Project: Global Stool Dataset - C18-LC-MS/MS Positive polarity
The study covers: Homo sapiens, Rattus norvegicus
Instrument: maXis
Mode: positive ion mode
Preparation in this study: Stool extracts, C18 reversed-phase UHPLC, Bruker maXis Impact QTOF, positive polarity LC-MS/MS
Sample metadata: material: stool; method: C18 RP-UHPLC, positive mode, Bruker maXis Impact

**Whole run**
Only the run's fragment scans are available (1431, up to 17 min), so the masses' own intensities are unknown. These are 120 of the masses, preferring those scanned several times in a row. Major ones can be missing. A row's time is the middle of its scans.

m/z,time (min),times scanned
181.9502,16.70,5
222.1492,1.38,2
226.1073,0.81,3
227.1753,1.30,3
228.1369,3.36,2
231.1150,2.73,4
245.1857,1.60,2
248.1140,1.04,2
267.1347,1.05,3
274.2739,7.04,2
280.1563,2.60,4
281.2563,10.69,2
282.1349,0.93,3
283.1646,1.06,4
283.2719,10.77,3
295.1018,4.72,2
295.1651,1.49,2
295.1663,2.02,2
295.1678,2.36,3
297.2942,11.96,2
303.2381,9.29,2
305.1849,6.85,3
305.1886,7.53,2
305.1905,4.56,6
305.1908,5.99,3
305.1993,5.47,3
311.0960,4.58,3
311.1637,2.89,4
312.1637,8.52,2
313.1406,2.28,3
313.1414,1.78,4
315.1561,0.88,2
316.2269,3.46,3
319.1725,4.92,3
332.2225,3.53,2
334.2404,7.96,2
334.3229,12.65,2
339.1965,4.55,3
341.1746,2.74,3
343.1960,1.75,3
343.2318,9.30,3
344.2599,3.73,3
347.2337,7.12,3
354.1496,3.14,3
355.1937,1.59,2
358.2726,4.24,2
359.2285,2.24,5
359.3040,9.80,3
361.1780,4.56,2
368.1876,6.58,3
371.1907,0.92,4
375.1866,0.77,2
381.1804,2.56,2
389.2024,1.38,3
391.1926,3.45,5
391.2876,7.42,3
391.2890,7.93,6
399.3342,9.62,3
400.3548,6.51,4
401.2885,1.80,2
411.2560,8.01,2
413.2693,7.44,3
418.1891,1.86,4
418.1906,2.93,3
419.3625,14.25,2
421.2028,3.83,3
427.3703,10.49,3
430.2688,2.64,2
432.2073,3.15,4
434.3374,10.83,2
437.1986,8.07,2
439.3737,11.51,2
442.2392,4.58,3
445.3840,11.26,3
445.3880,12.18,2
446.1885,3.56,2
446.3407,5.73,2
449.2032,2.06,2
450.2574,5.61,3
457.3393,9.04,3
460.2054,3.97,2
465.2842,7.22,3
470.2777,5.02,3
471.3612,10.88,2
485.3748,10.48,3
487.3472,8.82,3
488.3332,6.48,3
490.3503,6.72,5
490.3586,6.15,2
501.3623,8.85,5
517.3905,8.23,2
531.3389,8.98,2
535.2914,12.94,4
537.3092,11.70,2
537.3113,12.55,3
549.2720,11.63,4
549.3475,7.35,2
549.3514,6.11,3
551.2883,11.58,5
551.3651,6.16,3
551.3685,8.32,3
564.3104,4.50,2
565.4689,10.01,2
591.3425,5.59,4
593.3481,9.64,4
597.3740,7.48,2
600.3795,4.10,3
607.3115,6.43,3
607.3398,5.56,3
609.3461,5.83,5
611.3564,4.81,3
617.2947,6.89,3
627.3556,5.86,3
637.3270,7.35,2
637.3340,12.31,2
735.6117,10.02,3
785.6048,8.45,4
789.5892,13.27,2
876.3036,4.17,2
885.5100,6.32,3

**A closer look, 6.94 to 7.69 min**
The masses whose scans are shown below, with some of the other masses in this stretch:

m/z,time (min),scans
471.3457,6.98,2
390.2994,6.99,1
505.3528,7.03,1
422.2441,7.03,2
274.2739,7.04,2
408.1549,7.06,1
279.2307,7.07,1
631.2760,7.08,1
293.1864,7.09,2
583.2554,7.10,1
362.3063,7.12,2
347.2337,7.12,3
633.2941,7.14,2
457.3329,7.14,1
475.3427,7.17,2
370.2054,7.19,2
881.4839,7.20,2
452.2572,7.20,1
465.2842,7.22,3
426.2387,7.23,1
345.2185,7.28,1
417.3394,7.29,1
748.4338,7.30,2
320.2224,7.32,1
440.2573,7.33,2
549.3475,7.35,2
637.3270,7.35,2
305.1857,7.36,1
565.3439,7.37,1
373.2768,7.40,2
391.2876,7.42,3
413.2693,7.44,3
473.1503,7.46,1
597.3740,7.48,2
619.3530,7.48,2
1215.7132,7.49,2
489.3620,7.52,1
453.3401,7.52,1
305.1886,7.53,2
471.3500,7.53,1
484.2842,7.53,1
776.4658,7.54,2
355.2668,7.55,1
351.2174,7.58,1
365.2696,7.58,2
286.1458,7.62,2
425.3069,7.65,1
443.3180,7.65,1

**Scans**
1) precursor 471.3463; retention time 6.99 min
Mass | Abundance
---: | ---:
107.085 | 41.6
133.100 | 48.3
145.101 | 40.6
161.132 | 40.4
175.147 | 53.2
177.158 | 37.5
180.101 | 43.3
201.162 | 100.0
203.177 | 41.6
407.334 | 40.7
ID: Tentatively C=C(C)C1CCC2(C(=O)O)CCC3(C)C(CCC4C5(C)CCC(=O)C(C)(C)C5C(O)CC43C)C12 (C30H46O4, [M+H]+). Likely class: Prenol lipids.
Peak formulas, by exact mass:
- 107.085 C8H11+
- 133.100 C10H13+
- 145.101 C11H13+
- 161.132 C12H17+
- 175.147 C13H19+
- 201.162 C15H21+
Structure candidates for C30H46O4 [M+H]+, most likely first:
- C=C(C)C1CCC2(C(=O)O)CCC3(C)C(CCC4C5(C)CCC(=O)C(C)(C)C5C(O)CC43C)C12 (0.55)
- Gypsogenin, CC1(C)CCC2(C(=O)O)CCC3(C)C(=CCC4C5(C)CCC(O)C(C)(C=O)C5CCC43C)C2C1 (0.11)
- Virgatic acid, CC1(C)CCC2(C(=O)O)CCC3(C)C(=CCC4C5(C)C(=O)CC(O)C(C)(C)C5CCC43C)C2C1 (0.05)
- 6beta-Hydroxy-3-oxo-12-oleanen-28-oic acid, CC1(C)CCC2(C(=O)O)CCC3(C)C(=CCC4C5(C)CCC(=O)C(C)(C)C5C(O)CC43C)C2C1 (0.04)
- 3-Oxopomolic acid, CC1CCC2(C(=O)O)CCC3(C)C(=CCC4C5(C)CCC(=O)C(C)(C)C5CCC43C)C2C1(C)O (0.04)
- none of these (0.21)

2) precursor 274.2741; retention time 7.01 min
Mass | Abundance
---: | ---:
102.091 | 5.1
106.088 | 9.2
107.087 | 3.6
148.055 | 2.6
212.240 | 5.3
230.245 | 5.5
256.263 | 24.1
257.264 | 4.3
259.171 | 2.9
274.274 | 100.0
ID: Ion formula C16H36NO2+; adduct and structure open.

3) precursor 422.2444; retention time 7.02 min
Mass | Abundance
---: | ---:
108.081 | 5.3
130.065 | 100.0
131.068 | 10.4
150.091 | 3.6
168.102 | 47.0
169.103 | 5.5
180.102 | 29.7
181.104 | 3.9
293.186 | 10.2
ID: Likely formula C25H31N3O3 ([M+H]+, ion C25H32N3O3+).
Peak formulas, by exact mass:
- 108.081 C7H10N+
- 130.065 C9H8N+
- 168.102 C9H14NO2+
- 180.102 C10H14NO2+
- 293.186 C16H25N2O3+

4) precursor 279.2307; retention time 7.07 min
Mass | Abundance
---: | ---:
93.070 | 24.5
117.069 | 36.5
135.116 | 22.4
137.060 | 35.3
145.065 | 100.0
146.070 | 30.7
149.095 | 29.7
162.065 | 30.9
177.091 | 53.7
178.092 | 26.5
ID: Best ion formula, uncertain: C16H32NaO2+. Another ion of the same compound would help confirm this.

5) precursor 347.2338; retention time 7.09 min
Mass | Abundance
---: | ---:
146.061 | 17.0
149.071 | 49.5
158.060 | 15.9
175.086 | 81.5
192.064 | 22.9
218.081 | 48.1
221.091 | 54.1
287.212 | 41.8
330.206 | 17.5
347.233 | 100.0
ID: Likely formula C20H30N2O3 ([M+H]+, ion C20H31N2O3+). A better scan would help confirm this.
Peak formulas, by exact mass:
- 146.061 C9H8NO+
- 149.071 C8H9N2O+
- 158.060 C10H8NO+
- 175.086 C10H11N2O+
- 192.064 C10H10NO3+
- 218.081 C12H12NO3+
- 221.091 C11H13N2O3+
- 287.212 C18H27N2O+ (loss of C2H4O2)
- 330.206 C20H28NO3+ (loss of NH3)
- 347.233 C20H31N2O3+ precursor

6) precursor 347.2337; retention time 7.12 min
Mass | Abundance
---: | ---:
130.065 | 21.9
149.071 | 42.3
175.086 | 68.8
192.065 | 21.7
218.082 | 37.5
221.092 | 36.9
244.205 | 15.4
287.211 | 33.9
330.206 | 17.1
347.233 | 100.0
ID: Likely formula C20H30N2O3 ([M+H]+, ion C20H31N2O3+). A better scan would help confirm this.
Peak formulas, by exact mass:
- 130.065 C9H8N+
- 149.071 C8H9N2O+
- 175.086 C10H11N2O+
- 192.065 C10H10NO3+
- 218.082 C12H12NO3+
- 221.092 C11H13N2O3+
- 244.205 C17H26N+
- 287.211 C18H27N2O+ (loss of C2H4O2)
- 330.206 C20H28NO3+ (loss of NH3)
- 347.233 C20H31N2O3+ precursor

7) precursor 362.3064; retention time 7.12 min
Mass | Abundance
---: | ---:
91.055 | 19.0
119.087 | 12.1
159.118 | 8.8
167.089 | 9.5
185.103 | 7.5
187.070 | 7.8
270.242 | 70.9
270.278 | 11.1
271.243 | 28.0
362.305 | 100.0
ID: Best ion formula, uncertain: C23H40NO2+.
Peak formulas, by exact mass:
- 270.242 C16H32NO2+ (loss of C7H8)
- 270.278 C17H36NO+ (loss of C6H4O)
- 362.305 C23H40NO2+ precursor

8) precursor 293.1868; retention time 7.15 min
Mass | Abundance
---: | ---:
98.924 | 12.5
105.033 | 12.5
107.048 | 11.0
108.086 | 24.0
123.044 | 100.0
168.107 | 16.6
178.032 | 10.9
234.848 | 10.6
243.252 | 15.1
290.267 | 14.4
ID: Best ion formula, uncertain: C16H25N2O3+. A better scan would help confirm this.

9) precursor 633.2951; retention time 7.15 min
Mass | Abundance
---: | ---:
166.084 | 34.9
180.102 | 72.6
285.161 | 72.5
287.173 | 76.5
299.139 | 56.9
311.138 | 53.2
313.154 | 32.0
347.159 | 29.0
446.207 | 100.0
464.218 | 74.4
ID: Best ion formula, uncertain: C34H41N4O8+. Likely class: Tetrapyrroles and derivatives. A better scan would help confirm this.
Peak formulas, by exact mass:
- 180.102 C10H14NO2+
- 299.139 C17H19N2O3+
- 311.138 C18H19N2O3+
- 313.154 C18H21N2O3+
- 347.159 C18H23N2O5+

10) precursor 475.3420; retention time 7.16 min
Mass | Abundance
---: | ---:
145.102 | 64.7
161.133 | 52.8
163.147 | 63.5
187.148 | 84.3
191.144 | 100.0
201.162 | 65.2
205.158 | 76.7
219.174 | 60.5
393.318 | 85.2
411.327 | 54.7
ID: Likely formula C29H46O5 ([M+H]+, ion C29H47O5+). Likely class: Prenol lipids.
Peak formulas, by exact mass:
- 145.102 C11H13+
- 161.133 C12H17+
- 163.147 C12H19+
- 187.148 C14H19+
- 191.144 C13H19O+
- 201.162 C15H21+
- 205.158 C14H21O+
- 219.174 C15H23O+
- 411.327 C28H43O2+ (loss of CH2O2 + H2O)

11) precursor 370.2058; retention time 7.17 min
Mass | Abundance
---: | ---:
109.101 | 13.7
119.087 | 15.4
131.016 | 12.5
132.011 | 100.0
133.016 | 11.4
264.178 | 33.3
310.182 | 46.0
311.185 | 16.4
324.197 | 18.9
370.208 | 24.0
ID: Best ion formula, uncertain: C19H32NO4S+.
Peak formulas, by exact mass:
- 109.101 C8H13+
- 131.016 C5H7O2S+
- 132.011 C4H6NO2S+
- 264.178 C16H26NS+
- 310.182 C17H28NO2S+ (loss of C2H4O2)
- 324.197 C18H30NO2S+ (loss of CH2O2)
- 370.208 C19H32NO4S+ precursor

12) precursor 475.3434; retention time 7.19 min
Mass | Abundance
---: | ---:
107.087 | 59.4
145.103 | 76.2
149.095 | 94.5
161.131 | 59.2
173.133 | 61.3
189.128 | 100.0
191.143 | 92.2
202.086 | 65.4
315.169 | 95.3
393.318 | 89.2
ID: Best ion formula, uncertain: C29H47O5+.

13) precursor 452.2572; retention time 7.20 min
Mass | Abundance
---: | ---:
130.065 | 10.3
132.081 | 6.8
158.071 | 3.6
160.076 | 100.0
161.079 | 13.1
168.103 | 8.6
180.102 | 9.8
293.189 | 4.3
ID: Best ion formula, uncertain: C26H34N3O4+.
Peak formulas, by exact mass:
- 130.065 C9H8N+
- 132.081 C9H10N+
- 160.076 C10H10NO+
- 180.102 C10H14NO2+
- 293.189 C21H25O+

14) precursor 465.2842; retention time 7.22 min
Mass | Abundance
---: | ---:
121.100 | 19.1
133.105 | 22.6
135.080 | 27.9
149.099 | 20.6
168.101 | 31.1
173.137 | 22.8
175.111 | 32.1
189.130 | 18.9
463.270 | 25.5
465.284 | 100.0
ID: Best ion formula, uncertain: C26H41O7+. A better scan would help confirm this. Some main peaks are unassigned, so the spectrum may be mixed.

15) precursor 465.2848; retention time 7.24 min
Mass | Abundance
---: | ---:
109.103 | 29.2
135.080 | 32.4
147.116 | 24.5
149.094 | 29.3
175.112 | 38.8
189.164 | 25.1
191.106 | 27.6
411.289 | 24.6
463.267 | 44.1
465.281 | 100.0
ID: Best ion formula, uncertain: C26H41O7+.

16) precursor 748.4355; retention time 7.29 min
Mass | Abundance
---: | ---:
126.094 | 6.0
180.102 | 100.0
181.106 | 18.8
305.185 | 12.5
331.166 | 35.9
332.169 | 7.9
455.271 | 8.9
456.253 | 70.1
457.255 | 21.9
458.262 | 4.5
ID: Ranked ion formulas (unconfirmed): C37H67NO12P+, score 0.11.

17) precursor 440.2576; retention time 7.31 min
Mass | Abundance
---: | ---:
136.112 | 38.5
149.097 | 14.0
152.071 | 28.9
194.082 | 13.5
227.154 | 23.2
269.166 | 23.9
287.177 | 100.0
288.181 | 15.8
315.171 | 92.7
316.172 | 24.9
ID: By mass alone: 136.112 C9H14N+. Ranked ion formulas (unconfirmed): C22H38N3O4S+, score 0.12.

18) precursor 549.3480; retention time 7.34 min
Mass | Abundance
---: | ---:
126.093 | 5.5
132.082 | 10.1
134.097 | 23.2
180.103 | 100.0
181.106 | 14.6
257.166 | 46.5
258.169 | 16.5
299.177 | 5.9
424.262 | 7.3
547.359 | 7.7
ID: By mass alone: 134.097 C9H12N+, 132.082 C9H10N+.

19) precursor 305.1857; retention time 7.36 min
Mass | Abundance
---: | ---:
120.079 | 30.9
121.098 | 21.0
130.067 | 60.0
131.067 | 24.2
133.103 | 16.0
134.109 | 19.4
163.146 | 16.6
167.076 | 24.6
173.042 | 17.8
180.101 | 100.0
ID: Best ion formula, uncertain: C17H25N2O3+. A better scan would help confirm this.
Peak formulas, by exact mass:
- 120.079 C8H10N+
- 121.098 C4H13N2O2+
- 180.101 C10H14NO2+

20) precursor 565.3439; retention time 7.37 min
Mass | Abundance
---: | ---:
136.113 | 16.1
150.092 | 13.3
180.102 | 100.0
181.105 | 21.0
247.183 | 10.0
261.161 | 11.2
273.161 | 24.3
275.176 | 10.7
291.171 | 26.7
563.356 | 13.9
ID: By mass alone: 150.092 C9H12NO+, 136.113 C9H14N+.

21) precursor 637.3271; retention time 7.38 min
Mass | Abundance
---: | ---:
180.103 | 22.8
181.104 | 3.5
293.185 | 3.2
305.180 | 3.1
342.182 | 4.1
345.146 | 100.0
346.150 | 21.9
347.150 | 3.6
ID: Best ion formula, uncertain: C34H45N4O8+.
Peak formulas, by exact mass:
- 180.103 C10H14NO2+

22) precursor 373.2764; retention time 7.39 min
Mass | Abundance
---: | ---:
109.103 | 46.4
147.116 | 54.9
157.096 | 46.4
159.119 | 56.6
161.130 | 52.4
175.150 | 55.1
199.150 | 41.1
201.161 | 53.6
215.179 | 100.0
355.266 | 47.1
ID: Best ion formula, uncertain: C24H37O3+. Some main peaks are unassigned, so the spectrum may be mixed.

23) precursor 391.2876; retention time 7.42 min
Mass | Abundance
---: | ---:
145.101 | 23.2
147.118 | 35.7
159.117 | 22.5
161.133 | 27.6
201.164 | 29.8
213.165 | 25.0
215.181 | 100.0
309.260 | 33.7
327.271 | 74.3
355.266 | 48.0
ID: [M+H]+, C24H38O4, CC(CCC(=O)O)C1CCC2C3CCC4CC(O)CCC4(C)C3CC(=O)C12C, 12-Ketolithocholic acid [level 2]. Belongs to Steroids and steroid derivatives.
Peak formulas, by exact mass:
- 145.101 C11H13+
- 147.118 C11H15+
- 159.117 C12H15+
- 161.133 C12H17+
- 201.164 C15H21+
- 213.165 C16H21+
- 215.181 C16H23+
- 309.260 C23H33+

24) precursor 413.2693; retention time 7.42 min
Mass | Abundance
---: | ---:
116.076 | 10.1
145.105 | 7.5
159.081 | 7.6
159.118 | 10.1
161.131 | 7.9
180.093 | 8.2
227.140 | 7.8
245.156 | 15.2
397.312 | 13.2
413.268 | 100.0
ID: Elutes with scan 23, and the two masses fit one molecule, C24H38O4, as [M+H]+ there and [M+Na]+ here. So this ion is probably C24H38NaO4+.

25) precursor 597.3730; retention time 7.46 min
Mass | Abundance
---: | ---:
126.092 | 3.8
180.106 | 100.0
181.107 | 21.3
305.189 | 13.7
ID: Best ion formula, uncertain: C35H51N2O6+. What was isolated is the M+2 isotope of that ion.

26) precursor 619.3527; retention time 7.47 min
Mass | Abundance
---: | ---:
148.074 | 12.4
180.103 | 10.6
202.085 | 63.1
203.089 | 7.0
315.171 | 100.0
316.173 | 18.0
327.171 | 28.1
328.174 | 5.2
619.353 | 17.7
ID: [M+Na]+ of C33H48N4O6, probably Stercobilinogen, CCC1C(=O)NC(Cc2[nH]c(Cc3[nH]c(CC4NC(=O)C(C)C4CC)c(C)c3CCC(=O)O)c(CCC(=O)O)c2C)C1C. Likely class: Tetrapyrroles and derivatives.
Peak formulas, by exact mass:
- 202.085 C12H12NO2+
Structure candidates for C33H48N4O6 [M+Na]+, most likely first:
- Stercobilinogen, CCC1C(=O)NC(Cc2[nH]c(Cc3[nH]c(CC4NC(=O)C(C)C4CC)c(C)c3CCC(=O)O)c(CCC(=O)O)c2C)C1C (0.71)
- none of these (0.29)

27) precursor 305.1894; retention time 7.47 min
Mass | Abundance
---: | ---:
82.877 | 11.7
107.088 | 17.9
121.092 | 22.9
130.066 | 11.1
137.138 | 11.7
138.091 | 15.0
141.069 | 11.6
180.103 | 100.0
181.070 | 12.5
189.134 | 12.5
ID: No annotation.

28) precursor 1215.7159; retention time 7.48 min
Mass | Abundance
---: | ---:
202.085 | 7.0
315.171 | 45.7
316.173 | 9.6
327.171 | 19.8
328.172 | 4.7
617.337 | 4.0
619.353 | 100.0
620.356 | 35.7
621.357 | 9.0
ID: Appears at about the same time as scan 26, and the two masses fit one molecule, C33H48N4O6, as [M+Na]+ there and [2M+Na]+ here. That would make the ion C66H96N8NaO12+.

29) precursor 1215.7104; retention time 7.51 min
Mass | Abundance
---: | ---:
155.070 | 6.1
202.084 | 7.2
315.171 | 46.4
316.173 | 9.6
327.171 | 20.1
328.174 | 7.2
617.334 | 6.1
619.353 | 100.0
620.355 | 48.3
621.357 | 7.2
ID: Elutes with scan 26, and together they fit one molecule, C33H48N4O6, as [M+Na]+ there and [2M+Na]+ here. So this ion is probably C66H96N8NaO12+.

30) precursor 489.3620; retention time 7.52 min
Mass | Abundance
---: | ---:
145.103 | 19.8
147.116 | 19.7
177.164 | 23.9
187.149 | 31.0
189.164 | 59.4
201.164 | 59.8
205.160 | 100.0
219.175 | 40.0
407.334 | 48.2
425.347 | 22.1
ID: Ion formula C30H49O5+; adduct and structure open. Likely class: Prenol lipids.
Peak formulas, by exact mass:
- 147.116 C11H15+
- 177.164 C13H21+
- 187.149 C14H19+
- 189.164 C14H21+
- 201.164 C15H21+
- 219.175 C15H23O+

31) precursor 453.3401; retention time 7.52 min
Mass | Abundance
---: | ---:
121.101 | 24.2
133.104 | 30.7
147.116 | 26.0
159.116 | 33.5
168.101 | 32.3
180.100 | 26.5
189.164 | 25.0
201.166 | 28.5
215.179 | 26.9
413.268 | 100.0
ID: By mass alone: 159.116 C12H15+, 121.101 C9H13+.

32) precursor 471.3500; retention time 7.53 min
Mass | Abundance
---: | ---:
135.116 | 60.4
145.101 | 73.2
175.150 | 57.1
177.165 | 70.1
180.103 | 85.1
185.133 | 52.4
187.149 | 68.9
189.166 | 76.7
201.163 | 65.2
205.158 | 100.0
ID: Best ion formula, uncertain: C30H47O4+.

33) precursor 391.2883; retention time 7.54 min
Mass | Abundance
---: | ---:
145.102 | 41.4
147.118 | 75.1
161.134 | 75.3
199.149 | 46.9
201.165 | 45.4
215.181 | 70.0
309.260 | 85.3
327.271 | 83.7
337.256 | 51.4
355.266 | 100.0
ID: Losses from the precursor: 2 H2O to 355.266, 3 H2O to 337.256, CH2O2 + H2O to 327.271.

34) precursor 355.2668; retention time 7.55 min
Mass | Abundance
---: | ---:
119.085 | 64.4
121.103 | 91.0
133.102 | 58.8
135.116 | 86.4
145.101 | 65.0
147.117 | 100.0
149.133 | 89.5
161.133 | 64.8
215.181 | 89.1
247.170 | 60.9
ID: By mass alone: 161.133 C12H17+, 149.133 C11H17+, 147.117 C11H15+, 145.101 C11H13+, 135.116 C10H15+, 119.085 C9H11+.

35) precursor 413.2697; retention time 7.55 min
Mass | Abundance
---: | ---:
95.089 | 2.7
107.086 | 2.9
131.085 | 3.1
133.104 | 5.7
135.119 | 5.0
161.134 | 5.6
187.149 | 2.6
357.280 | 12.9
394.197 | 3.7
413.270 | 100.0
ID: Appears at about the same time as scan 23, and together they fit one molecule, C24H38O4, as [M+H]+ there and [M+Na]+ here. Without that clue: By mass alone: 107.086 C8H11+.

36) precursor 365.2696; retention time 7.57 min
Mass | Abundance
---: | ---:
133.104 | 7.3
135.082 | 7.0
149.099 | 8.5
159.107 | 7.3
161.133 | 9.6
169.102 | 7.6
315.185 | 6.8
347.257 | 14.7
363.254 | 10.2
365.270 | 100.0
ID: Best ion formula, uncertain: C22H37O4+.

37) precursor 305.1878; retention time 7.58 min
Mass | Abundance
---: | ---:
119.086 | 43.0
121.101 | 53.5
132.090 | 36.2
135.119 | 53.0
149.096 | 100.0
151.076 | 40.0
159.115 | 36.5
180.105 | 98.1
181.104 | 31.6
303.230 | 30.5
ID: Best ion formula, uncertain: C17H25N2O3+. A better scan would help confirm this. Some main peaks are unassigned, so the spectrum may be mixed.

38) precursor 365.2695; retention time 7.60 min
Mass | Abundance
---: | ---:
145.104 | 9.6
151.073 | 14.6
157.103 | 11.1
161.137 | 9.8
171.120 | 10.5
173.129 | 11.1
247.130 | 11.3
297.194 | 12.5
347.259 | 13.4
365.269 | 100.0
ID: Best ion formula, uncertain: C22H37O4+.

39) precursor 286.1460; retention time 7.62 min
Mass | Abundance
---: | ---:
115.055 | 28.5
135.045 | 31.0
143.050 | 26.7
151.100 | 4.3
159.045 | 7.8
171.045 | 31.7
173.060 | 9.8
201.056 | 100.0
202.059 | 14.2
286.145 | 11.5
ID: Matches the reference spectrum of Piperine. Formula C17H19NO3, ion [M+H]+, structure O=C(C=CC=Cc1ccc2c(c1)OCO2)N1CCCCC1. (Alkaloids and derivatives).
Peak formulas, by exact mass:
- 135.045 C8H7O2+
- 173.060 C11H9O2+ (piece *C=CC=Cc1ccc2c(c1)OCO2)
- 286.145 C17H20NO3+ precursor

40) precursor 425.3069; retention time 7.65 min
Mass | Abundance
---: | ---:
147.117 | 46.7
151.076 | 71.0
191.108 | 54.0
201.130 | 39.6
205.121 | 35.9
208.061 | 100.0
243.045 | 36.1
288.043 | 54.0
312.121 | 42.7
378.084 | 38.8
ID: Best ion formula, uncertain: C28H41O3+. This spectrum alone may not be enough to confirm it. Some main peaks are unassigned, so the spectrum may be mixed.

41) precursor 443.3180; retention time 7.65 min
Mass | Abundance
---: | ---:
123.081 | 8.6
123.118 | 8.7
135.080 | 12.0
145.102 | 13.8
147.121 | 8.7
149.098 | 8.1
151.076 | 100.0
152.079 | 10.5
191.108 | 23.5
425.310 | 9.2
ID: Best ion formula, uncertain: C28H43O4+. A better scan would help confirm this.
Peak formulas, by exact mass:
- 123.081 C8H11O+
- 135.080 C9H11O+
- 145.102 C11H13+
- 151.076 C9H11O2+
Structure candidates for C28H42O4 [M+H]+, most likely first:
- CC(=CCCC(C)=CCCC1(C)CCc2cc(O)c(C)c(C)c2O1)CCC=C(CO)CO (0.14)
- atomaric acid, COc1cc(C)c(O)c(CC2(C)C(C)CCC3(C)C(CCC(=O)O)C(=C(C)C)CCC23)c1 (0.06)
- none of these (0.80)

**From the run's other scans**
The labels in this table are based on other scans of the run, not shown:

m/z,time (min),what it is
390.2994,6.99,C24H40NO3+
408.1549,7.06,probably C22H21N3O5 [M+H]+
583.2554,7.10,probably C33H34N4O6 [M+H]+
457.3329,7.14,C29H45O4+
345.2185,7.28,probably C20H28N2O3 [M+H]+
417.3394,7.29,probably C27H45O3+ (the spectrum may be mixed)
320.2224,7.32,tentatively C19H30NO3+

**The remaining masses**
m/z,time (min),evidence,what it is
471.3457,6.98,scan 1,"tentatively C=C(C)C1CCC2(C(=O)O)CCC3(C)C(CCC4C5(C)CCC(=O)C(C)(C)C5C(O)CC43C)C12, C30H46O4 [M+H]+"
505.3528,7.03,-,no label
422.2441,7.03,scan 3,probably C25H31N3O3 [M+H]+
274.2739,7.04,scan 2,probably C16H36NO2+
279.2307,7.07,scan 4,tentatively C16H32NaO2+
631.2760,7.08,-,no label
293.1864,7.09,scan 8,tentatively C16H25N2O3+
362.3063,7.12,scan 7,tentatively C23H40NO2+
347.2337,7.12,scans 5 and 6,probably C20H30N2O3 [M+H]+
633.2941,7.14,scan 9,tentatively C34H41N4O8+
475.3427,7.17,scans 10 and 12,probably C29H46O5 [M+H]+
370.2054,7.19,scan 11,tentatively C19H32NO4S+
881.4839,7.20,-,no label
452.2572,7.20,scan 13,tentatively C26H34N3O4+
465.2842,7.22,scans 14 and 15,tentatively C26H41O7+ (the spectrum may be mixed)
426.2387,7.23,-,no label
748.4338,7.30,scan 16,no label
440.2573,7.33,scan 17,no label
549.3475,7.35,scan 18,no label
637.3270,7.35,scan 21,tentatively C34H45N4O8+
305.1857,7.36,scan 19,tentatively C17H25N2O3+
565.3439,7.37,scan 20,no label
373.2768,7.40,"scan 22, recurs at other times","tentatively C24H37O3+ (the spectrum may be mixed) (perhaps background, or a peak's tail)"
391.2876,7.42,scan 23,"putatively 12-Ketolithocholic acid, C24H38O4 [M+H]+"
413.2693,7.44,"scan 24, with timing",probably [M+Na]+ of the molecule that gives 391.2876 (putatively 12-Ketolithocholic acid)
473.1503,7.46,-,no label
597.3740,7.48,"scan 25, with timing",probably [M+H]+ of the molecule that gives 619.3530 (likely Stercobilinogen)
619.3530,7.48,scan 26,"likely Stercobilinogen, C33H48N4O6 [M+Na]+"
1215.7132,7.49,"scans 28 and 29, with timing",probably [2M+Na]+ of the molecule that gives 619.3530 (likely Stercobilinogen)
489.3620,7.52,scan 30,C30H49O5+
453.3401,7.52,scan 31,no label
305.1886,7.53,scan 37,tentatively C17H25N2O3+ (the spectrum may be mixed)
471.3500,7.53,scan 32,tentatively C30H47O4+
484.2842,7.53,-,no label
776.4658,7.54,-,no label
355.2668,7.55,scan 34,no label
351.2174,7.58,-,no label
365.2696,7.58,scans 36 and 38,tentatively C22H37O4+
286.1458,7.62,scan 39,"putatively Piperine, C17H19NO3 [M+H]+"
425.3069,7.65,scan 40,tentatively C28H41O3+ (the spectrum may be mixed)
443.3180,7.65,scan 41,tentatively C28H43O4+

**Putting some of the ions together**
- At 7.42 min, 2 masses probably come from one molecule, putatively 12-Ketolithocholic acid (C24H38O4): 391.2876 [M+H]+ and 413.2693 [M+Na]+.
- At 7.48 min, 3 masses probably come from one molecule, likely Stercobilinogen (C33H48N4O6): 619.3530 [M+Na]+, 597.3740 [M+H]+ and 1215.7132 [2M+Na]+.